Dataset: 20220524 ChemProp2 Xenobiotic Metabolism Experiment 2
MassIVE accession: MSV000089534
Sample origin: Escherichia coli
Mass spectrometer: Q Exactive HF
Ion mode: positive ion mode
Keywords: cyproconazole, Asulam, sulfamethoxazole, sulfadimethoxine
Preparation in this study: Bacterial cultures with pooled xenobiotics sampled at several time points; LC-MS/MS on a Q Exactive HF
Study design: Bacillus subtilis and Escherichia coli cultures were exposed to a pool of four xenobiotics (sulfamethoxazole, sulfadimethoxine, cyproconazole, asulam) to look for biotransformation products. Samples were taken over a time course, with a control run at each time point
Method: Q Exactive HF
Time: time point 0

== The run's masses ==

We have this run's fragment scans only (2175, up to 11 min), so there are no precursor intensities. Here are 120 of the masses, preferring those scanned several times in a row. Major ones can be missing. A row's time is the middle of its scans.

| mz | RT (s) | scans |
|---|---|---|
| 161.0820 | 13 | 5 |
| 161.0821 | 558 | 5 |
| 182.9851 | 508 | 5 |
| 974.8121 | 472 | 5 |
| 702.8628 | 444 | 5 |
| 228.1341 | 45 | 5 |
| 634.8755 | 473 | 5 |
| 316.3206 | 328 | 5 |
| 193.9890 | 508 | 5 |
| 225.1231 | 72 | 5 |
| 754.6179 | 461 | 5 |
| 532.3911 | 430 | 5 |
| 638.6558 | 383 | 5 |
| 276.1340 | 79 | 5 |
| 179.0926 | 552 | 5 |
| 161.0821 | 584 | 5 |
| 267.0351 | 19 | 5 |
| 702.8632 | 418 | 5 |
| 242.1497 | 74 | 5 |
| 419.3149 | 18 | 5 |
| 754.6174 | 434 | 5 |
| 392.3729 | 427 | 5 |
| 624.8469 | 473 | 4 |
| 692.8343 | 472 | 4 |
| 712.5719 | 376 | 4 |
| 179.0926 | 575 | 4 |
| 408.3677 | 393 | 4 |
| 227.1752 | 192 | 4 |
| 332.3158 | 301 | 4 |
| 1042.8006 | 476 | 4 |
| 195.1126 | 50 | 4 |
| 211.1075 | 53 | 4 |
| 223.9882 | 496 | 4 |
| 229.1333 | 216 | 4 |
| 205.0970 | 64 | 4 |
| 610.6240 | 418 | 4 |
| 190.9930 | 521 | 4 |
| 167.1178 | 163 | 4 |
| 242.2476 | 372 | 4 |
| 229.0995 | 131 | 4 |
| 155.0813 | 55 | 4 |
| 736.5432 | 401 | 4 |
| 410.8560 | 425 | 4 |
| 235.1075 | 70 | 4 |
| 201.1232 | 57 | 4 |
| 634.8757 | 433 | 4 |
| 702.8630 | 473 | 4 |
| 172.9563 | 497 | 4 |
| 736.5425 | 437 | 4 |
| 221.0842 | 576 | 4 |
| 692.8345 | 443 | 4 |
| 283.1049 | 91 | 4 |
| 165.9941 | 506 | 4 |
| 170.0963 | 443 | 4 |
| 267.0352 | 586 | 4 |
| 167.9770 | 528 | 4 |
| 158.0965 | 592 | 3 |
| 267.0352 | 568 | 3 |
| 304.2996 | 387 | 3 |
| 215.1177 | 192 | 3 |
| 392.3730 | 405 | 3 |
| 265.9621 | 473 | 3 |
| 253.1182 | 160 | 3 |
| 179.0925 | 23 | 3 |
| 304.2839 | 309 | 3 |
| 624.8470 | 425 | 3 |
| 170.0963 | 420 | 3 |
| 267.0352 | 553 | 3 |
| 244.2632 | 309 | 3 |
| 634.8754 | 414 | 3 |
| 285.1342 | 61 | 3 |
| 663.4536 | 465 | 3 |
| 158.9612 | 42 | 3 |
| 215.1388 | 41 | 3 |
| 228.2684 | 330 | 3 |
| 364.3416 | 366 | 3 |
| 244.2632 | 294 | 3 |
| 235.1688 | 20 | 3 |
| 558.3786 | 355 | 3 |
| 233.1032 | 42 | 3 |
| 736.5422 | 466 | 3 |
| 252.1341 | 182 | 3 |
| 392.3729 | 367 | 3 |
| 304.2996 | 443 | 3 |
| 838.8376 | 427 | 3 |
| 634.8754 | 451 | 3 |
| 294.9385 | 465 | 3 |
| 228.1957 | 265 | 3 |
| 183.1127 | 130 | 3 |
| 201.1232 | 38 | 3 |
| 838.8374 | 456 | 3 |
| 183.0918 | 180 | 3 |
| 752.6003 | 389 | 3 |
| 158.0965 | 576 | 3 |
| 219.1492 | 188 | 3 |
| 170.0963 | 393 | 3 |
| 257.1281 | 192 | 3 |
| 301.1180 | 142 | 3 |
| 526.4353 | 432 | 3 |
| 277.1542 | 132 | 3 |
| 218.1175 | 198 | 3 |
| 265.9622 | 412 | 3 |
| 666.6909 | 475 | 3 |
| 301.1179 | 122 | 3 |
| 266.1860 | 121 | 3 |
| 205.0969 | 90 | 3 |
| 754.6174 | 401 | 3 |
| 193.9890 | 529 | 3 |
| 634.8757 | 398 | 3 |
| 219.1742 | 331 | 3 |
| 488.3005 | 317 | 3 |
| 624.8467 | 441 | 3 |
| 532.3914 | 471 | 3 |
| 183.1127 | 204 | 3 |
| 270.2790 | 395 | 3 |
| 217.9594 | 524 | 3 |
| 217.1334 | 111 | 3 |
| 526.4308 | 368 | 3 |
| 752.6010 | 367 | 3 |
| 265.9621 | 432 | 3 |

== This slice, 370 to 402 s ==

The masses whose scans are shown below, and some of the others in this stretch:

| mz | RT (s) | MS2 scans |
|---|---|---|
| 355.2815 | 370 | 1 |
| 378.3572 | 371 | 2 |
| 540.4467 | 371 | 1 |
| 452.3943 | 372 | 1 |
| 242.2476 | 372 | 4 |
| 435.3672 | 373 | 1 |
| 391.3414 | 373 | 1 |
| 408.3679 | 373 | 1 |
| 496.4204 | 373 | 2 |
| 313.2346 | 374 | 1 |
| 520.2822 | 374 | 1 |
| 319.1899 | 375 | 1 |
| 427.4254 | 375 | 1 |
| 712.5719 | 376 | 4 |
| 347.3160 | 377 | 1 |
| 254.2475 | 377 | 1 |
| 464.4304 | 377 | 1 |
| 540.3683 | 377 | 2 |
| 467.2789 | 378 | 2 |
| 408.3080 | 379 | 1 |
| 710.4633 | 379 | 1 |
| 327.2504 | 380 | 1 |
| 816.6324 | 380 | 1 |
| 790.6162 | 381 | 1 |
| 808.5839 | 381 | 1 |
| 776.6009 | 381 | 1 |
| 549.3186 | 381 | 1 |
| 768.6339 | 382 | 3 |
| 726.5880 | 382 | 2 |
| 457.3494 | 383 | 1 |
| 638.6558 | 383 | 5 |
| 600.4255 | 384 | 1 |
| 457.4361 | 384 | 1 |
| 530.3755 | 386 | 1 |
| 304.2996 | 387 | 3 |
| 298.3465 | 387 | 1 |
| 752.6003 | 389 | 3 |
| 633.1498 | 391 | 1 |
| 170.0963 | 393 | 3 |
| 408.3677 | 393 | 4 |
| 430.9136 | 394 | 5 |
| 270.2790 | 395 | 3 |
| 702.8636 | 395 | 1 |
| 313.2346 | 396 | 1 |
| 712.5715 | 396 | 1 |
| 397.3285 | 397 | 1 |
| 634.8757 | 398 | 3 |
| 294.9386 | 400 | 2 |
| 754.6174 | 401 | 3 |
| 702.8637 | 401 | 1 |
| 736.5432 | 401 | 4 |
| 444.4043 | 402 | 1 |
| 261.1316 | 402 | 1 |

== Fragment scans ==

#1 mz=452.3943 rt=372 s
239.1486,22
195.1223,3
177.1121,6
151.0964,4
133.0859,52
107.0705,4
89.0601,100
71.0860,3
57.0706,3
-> [M+NH4]+ of C24H50O6; probably CCCCCCCCCCCCCCOCCOCCOCCOCCOCCO or a near isomer. Confidence 0.75. Class: Organooxygen compounds.
Peak assignments:
151.0964 C6H15O4+
239.1486 C10H23O6+

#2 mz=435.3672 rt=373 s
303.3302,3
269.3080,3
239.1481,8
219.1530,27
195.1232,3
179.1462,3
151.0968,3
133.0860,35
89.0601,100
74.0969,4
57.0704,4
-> Appears at about the same time as scan 1, and the two masses fit one molecule, C24H50O6, as [M+NH4]+ there and [M+H]+ here. [M+H]+ of C24H50O6; a weak lead is CCCCCCCCCCCCCCOCCOCCOCCOCCOCCO or something close to it. Confidence 0.51. Class: Organooxygen compounds.
Peak assignments:
57.0704 C4H9+
239.1481 C10H23O6+ (loss of C14H28)

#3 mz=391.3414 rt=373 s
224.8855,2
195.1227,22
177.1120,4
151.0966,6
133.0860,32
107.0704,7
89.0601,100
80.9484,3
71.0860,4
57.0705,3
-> [M+H]+ of C22H46O5; probably 2-[2-[2-(2-tetradecoxyethoxy)ethoxy]ethoxy]ethanol, CCCCCCCCCCCCCCOCCOCCOCCOCCO or a near isomer. Confidence 0.72. Class: Organooxygen compounds.
Peak assignments:
107.0704 C4H11O3+
151.0966 C6H15O4+
195.1227 C8H19O5+ (loss of C14H28)

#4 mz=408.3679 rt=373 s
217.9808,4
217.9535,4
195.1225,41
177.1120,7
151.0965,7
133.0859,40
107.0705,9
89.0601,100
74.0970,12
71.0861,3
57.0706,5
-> Appears at about the same time as scan 3, and together they fit one molecule, C22H46O5, as [M+H]+ there and [M+NH4]+ here. [M+NH4]+ of C22H46O5; a weak lead is 2-[2-[2-(2-tetradecoxyethoxy)ethoxy]ethoxy]ethanol, CCCCCCCCCCCCCCOCCOCCOCCOCCO or something close to it. Confidence 0.64. Class: Organooxygen compounds.
Peak assignments:
57.0706 C4H9+
107.0705 C4H11O3+
151.0965 C6H15O4+
195.1225 C8H19O5+

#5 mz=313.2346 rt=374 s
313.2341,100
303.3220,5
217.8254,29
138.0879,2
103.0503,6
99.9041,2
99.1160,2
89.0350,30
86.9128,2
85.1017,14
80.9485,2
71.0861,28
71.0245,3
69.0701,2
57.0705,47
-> [M+Na]+ of C16H34O4; a weak lead is 2-[2-(2-decoxyethoxy)ethoxy]ethanol, CCCCCCCCCCOCCOCCOCCO or something close to it. Confidence 0.50. Class: Organooxygen compounds. This ion alone may not settle the call.
Peak assignments:
57.0705 C4H9+
69.0701 C5H9+
71.0861 C5H11+
85.1017 C6H13+
313.2341 C16H34NaO4+ (precursor)

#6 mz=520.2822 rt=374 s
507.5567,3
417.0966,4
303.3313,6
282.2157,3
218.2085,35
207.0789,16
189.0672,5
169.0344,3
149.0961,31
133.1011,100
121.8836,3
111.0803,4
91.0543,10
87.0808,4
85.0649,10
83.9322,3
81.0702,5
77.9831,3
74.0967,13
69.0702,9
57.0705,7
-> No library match. No formula scored well. Low-mass fragments fit 149.0961 C10H13O+, 133.1011 C10H13+, 91.0543 C7H7+, 85.0649 C5H9O+, 81.0702 C6H9+, 74.0967 C4H12N+, 69.0702 C5H9+.

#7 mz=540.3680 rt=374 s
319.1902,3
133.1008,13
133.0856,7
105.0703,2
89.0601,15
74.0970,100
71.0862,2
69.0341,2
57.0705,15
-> Best ion formula, uncertain: C33H50NO5+. This spectrum alone may not be enough to confirm it. Confidence 0.72.
Peak assignments:
57.0705 C4H9+
74.0970 C4H12N+
133.1008 C10H13+
Ranked candidates for C33H49NO5 [M+H]+:
14% Phe-DCA, CC(CCC(=O)NC(Cc1ccccc1)C(=O)O)C1CCC2C3CCC4CC(O)CCC4(C)C3CC(O)C12C
86% something else

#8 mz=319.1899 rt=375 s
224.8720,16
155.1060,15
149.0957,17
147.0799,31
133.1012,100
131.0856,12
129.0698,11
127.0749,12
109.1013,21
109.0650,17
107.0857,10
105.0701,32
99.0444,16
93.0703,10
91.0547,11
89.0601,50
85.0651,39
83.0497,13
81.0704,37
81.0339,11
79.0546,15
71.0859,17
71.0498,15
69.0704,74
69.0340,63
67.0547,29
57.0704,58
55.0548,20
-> C19H27O4+; most likely C19H26O4 as [M+H]+. No structure assigned. Confidence 0.89.
Peak assignments:
55.0548 C4H7+
57.0704 C4H9+
67.0547 C5H7+
69.0340 C4H5O+
69.0704 C5H9+
71.0498 C4H7O+
71.0859 C5H11+
79.0546 C6H7+
81.0339 C5H5O+
81.0704 C6H9+
83.0497 C5H7O+
85.0651 C5H9O+
91.0547 C7H7+
93.0703 C7H9+
99.0444 C5H7O2+
105.0701 C8H9+
107.0857 C8H11+
109.0650 C7H9O+
109.1013 C8H13+
127.0749 C7H11O2+ (loss of C12H16O2)
129.0698 C10H9+ (loss of C9H18O4)
131.0856 C10H11+ (loss of C9H16O4)
133.1012 C10H13+ (loss of C9H14O4)
147.0799 C10H11O+ (loss of C9H16O3)
149.0957 C10H13O+ (loss of C9H14O3)
155.1060 C9H15O2+ (loss of C10H12O2)

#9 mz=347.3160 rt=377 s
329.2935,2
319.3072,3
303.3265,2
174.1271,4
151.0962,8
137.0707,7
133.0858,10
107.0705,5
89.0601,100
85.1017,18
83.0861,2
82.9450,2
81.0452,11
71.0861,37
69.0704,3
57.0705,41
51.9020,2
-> [M+H]+ of C20H42O4; probably 2-[2-(2-tetradecoxyethoxy)ethoxy]ethanol, CCCCCCCCCCCCCCOCCOCCOCCO or a near isomer. Confidence 0.70. Class: Organooxygen compounds.
Peak assignments:
57.0705 C4H9+
71.0861 C5H11+
85.1017 C6H13+
107.0705 C4H11O3+
151.0962 C6H15O4+ (loss of C14H28)

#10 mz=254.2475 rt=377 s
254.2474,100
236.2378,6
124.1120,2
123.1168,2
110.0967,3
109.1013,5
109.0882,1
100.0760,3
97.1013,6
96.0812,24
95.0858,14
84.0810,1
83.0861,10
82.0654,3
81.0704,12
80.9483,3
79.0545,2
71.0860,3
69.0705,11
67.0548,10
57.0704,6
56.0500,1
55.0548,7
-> C16H32NO+; most likely C16H31NO as [M+H]+. No structure assigned. Confidence 0.75.
Peak assignments:
55.0548 C4H7+ (loss of C12H25NO)
56.0500 C3H6N+ (loss of C13H26O)
57.0704 C4H9+ (loss of C12H23NO)
67.0548 C5H7+ (loss of C11H25NO)
69.0705 C5H9+ (loss of C11H23NO)
71.0860 C5H11+ (loss of C11H21NO)
79.0545 C6H7+
81.0704 C6H9+ (loss of C10H23NO)
82.0654 C5H8N+ (loss of C11H24O)
83.0861 C6H11+ (loss of C10H21NO)
84.0810 C5H10N+ (loss of C11H22O)
95.0858 C7H11+ (loss of C9H21NO)
96.0812 C6H10N+ (loss of C10H22O)
97.1013 C7H13+ (loss of C9H19NO)
100.0760 C5H10NO+ (loss of C11H22)
109.1013 C8H13+ (loss of C8H19NO)
110.0967 C7H12N+ (loss of C9H20O)
123.1168 C9H15+ (loss of C7H17NO)
124.1120 C8H14N+ (loss of C8H18O)
236.2378 C16H30N+ (loss of H2O)
254.2474 C16H32NO+ (precursor)

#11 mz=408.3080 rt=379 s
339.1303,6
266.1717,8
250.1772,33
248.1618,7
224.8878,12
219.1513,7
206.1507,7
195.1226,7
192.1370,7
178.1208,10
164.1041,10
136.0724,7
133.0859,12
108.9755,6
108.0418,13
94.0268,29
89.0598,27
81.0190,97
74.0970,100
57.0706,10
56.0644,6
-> Best ion formula, uncertain: C22H43NNaO4+. Confidence 0.51.
Peak assignments:
57.0706 C4H9+
74.0970 C4H12N+
94.0268 C3H5NNaO+
108.0418 C4H7NNaO+
136.0724 C6H11NNaO+
164.1041 C8H15NNaO+
178.1208 C9H17NNaO+
206.1507 C11H21NNaO+
248.1618 C13H23NNaO2+ (loss of C9H20O2)
250.1772 C13H25NNaO2+ (loss of C9H18O2)

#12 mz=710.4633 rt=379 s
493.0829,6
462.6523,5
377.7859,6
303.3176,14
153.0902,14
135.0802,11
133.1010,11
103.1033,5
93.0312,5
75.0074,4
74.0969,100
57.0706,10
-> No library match. No formula scored well. Low-mass fragments fit 135.0802 C9H11O+, 133.1010 C10H13+.

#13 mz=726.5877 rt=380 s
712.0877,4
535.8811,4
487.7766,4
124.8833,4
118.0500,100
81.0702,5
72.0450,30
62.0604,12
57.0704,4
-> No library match. Formula candidates: C42H80NO8+, score 0.64. The first would be C42H79NO8 as [M+H]+. Assuming C42H80NO8+: fragments: 118.0500 C4H8NO3+, 81.0702 C6H9+, 72.0450 C3H6NO+, 62.0604 C2H8NO+.

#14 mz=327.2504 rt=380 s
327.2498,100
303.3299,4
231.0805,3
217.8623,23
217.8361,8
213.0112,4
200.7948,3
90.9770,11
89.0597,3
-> The ion is C17H36NaO4+. This ion alone may not settle the call.

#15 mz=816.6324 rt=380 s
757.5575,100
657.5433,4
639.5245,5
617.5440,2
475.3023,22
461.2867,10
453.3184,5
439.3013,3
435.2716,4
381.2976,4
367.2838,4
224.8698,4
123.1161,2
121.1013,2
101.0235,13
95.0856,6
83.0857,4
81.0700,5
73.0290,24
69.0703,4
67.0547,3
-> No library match. No formula scored well. Low-mass fragments fit 101.0235 C4H5O3+, 95.0856 C7H11+.

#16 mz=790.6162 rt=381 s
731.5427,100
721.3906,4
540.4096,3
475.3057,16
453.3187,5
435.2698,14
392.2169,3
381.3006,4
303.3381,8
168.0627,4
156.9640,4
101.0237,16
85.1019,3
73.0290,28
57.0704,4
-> Best ion formula, uncertain: C45H85NNaO8+.
Peak assignments:
73.0290 C3H5O2+
101.0237 C4H5O3+
168.0627 C6H11NNaO3+
453.3187 C24H46NaO6+
731.5427 C42H76NaO8+ (loss of C3H9N)

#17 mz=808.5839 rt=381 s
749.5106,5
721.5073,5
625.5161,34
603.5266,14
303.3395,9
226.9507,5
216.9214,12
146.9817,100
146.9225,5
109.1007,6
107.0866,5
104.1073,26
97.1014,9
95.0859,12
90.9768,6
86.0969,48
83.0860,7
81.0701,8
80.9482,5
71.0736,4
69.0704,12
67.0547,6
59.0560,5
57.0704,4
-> C44H84NNaO8P+; most likely C44H84NO8P as [M+Na]+. No structure assigned. Confidence 0.78. Class: Glycerophospholipids.
Peak assignments:
57.0704 C4H9+
67.0547 C5H7+
69.0704 C5H9+
81.0701 C6H9+
83.0860 C6H11+
86.0969 C5H12N+
95.0859 C7H11+
97.1014 C7H13+
104.1073 C5H14NO+
109.1007 C8H13+
146.9817 C2H5NaO4P+
749.5106 C41H75NaO8P+ (loss of C3H9N)

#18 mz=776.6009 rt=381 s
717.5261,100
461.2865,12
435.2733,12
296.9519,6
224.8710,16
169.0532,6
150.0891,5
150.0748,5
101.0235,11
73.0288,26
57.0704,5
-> Best ion formula, uncertain: C44H83NNaO8+.
Peak assignments:
57.0704 C4H9+
73.0288 C3H5O2+
101.0235 C4H5O3+
150.0891 C7H13NNaO+
461.2865 C25H42NaO6+
717.5261 C41H74NaO8+ (loss of C3H9N)

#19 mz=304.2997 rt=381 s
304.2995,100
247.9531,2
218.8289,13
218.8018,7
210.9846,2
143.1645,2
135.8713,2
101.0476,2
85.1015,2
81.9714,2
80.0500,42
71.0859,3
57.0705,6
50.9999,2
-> The ion is C21H38N+. Confidence 0.98. Class: Pyridines and derivatives. A better scan would help confirm this.
Peak assignments:
57.0705 C4H9+
71.0859 C5H11+
80.0500 C5H6N+
85.1015 C6H13+
304.2995 C21H38N+ (precursor)

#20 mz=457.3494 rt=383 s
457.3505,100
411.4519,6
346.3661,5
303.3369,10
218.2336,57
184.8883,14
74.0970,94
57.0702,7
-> The ion is C24H50NaO6+. This ion alone may not settle the call. Much of the strong signal is not assigned to this ion.

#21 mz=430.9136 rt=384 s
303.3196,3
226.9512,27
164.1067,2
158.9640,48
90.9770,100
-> Likely salt cluster ion. Confidence 0.84.

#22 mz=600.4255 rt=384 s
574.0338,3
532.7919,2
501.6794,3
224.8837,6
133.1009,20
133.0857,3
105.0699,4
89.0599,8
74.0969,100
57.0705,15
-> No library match. No formula scored well. Low-mass fragments fit 133.1009 C10H13+, 89.0599 C4H9O2+.

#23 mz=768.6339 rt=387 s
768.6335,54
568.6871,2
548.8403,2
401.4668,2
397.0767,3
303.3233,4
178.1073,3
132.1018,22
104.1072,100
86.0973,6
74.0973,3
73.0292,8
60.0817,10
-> Best ion formula, uncertain: C45H86NO8+.
Peak assignments:
60.0817 C3H10N+
73.0292 C3H5O2+
86.0973 C5H12N+
104.1072 C5H14NO+
132.1018 C6H14NO2+
768.6335 C45H86NO8+ (precursor)

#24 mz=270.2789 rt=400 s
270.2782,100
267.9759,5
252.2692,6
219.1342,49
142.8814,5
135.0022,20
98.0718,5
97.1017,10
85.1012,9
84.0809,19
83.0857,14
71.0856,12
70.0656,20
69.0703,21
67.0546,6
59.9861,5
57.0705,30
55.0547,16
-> C17H36NO+; most likely C17H35NO as [M+H]+. No structure assigned. Confidence 0.77.
Peak assignments:
55.0547 C4H7+
57.0705 C4H9+
67.0546 C5H7+
69.0703 C5H9+
70.0656 C4H8N+
71.0856 C5H11+ (loss of C12H25NO)
83.0857 C6H11+ (loss of C11H25NO)
84.0809 C5H10N+ (loss of C12H26O)
85.1012 C6H13+ (loss of C11H23NO)
97.1017 C7H13+ (loss of C10H23NO)
252.2692 C17H34N+ (loss of H2O)
270.2782 C17H36NO+ (precursor)
Ranked candidates for C17H35NO [M+H]+:
14% 1-nitrosoheptadecane, CCCCCCCCCCCCCCCCCN=O
86% something else

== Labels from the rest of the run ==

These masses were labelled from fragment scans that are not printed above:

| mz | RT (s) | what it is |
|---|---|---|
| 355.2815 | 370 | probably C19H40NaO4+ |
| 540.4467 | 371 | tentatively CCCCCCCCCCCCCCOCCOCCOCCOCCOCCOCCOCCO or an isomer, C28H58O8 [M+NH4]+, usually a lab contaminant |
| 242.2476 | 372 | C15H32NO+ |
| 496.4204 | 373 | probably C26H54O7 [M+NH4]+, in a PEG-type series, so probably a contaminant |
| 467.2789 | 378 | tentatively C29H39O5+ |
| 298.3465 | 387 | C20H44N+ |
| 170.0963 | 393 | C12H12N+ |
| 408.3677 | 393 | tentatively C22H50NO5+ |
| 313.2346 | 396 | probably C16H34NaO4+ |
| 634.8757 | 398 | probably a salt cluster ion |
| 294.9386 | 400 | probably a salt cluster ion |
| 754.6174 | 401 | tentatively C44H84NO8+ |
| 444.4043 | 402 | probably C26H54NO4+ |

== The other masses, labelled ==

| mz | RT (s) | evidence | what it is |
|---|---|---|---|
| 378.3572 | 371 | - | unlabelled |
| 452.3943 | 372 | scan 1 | likely CCCCCCCCCCCCCCOCCOCCOCCOCCOCCO or an isomer, C24H50O6 [M+NH4]+, usually a lab contaminant |
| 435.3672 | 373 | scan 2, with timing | probably [M+H]+ of the molecule that gives 452.3943 (likely CCCCCCCCCCCCCCOCCOCCOCCOCCOCCO or an isomer), usually a lab contaminant |
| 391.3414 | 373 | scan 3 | likely 2-[2-[2-(2-tetradecoxyethoxy)ethoxy]ethoxy]ethanol or an isomer, C22H46O5 [M+H]+, usually a lab contaminant |
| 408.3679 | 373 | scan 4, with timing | probably [M+NH4]+ of the molecule that gives 391.3414 (C22H46O5), usually a lab contaminant |
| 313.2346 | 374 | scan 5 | tentatively 2-[2-(2-decoxyethoxy)ethoxy]ethanol or an isomer, C16H34O4 [M+Na]+, usually a lab contaminant |
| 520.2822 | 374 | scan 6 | unlabelled |
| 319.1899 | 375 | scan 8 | probably C19H26O4 [M+H]+ |
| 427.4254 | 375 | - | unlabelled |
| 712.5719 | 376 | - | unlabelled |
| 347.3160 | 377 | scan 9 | likely 2-[2-(2-tetradecoxyethoxy)ethoxy]ethanol or an isomer, C20H42O4 [M+H]+, usually a lab contaminant |
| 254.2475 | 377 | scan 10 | probably C16H31NO [M+H]+ |
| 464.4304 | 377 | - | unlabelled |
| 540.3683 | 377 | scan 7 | tentatively C33H50NO5+ |
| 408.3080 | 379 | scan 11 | tentatively C22H43NNaO4+ |
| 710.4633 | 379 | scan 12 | unlabelled |
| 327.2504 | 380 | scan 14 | probably C17H36NaO4+ |
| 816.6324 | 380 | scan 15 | unlabelled |
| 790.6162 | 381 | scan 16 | tentatively C45H85NNaO8+ |
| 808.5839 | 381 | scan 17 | probably C44H84NO8P [M+Na]+ |
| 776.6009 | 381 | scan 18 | tentatively C44H83NNaO8+ |
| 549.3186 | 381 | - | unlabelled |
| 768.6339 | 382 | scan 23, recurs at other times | tentatively C45H86NO8+ (perhaps background, or a peak's tail) |
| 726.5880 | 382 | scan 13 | unlabelled |
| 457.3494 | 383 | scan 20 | probably C24H50NaO6+ (the spectrum may be mixed) |
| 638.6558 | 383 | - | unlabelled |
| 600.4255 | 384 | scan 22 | unlabelled |
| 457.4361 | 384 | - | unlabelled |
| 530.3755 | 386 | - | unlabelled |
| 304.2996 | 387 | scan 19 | probably C21H38N+ |
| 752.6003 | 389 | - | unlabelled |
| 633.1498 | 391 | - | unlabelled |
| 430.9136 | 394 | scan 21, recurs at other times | probably a salt cluster ion (perhaps background, or a peak's tail) |
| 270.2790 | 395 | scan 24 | probably C17H35NO [M+H]+ |
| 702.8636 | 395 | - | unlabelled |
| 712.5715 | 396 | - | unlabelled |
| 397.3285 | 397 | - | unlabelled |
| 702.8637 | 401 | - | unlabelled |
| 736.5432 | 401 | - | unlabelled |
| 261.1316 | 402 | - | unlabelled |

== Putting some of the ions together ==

- At 372 s, 2 masses probably come from one molecule, likely CCCCCCCCCCCCCCOCCOCCOCCOCCOCCO or an isomer (C24H50O6), usually a lab contaminant: 452.3943 [M+NH4]+ and 435.3672 [M+H]+.
- At 373 s, 2 masses probably come from one molecule, likely 2-[2-[2-(2-tetradecoxyethoxy)ethoxy]ethoxy]ethanol or an isomer (C22H46O5), usually a lab contaminant: 391.3414 [M+H]+ and 408.3679 [M+NH4]+.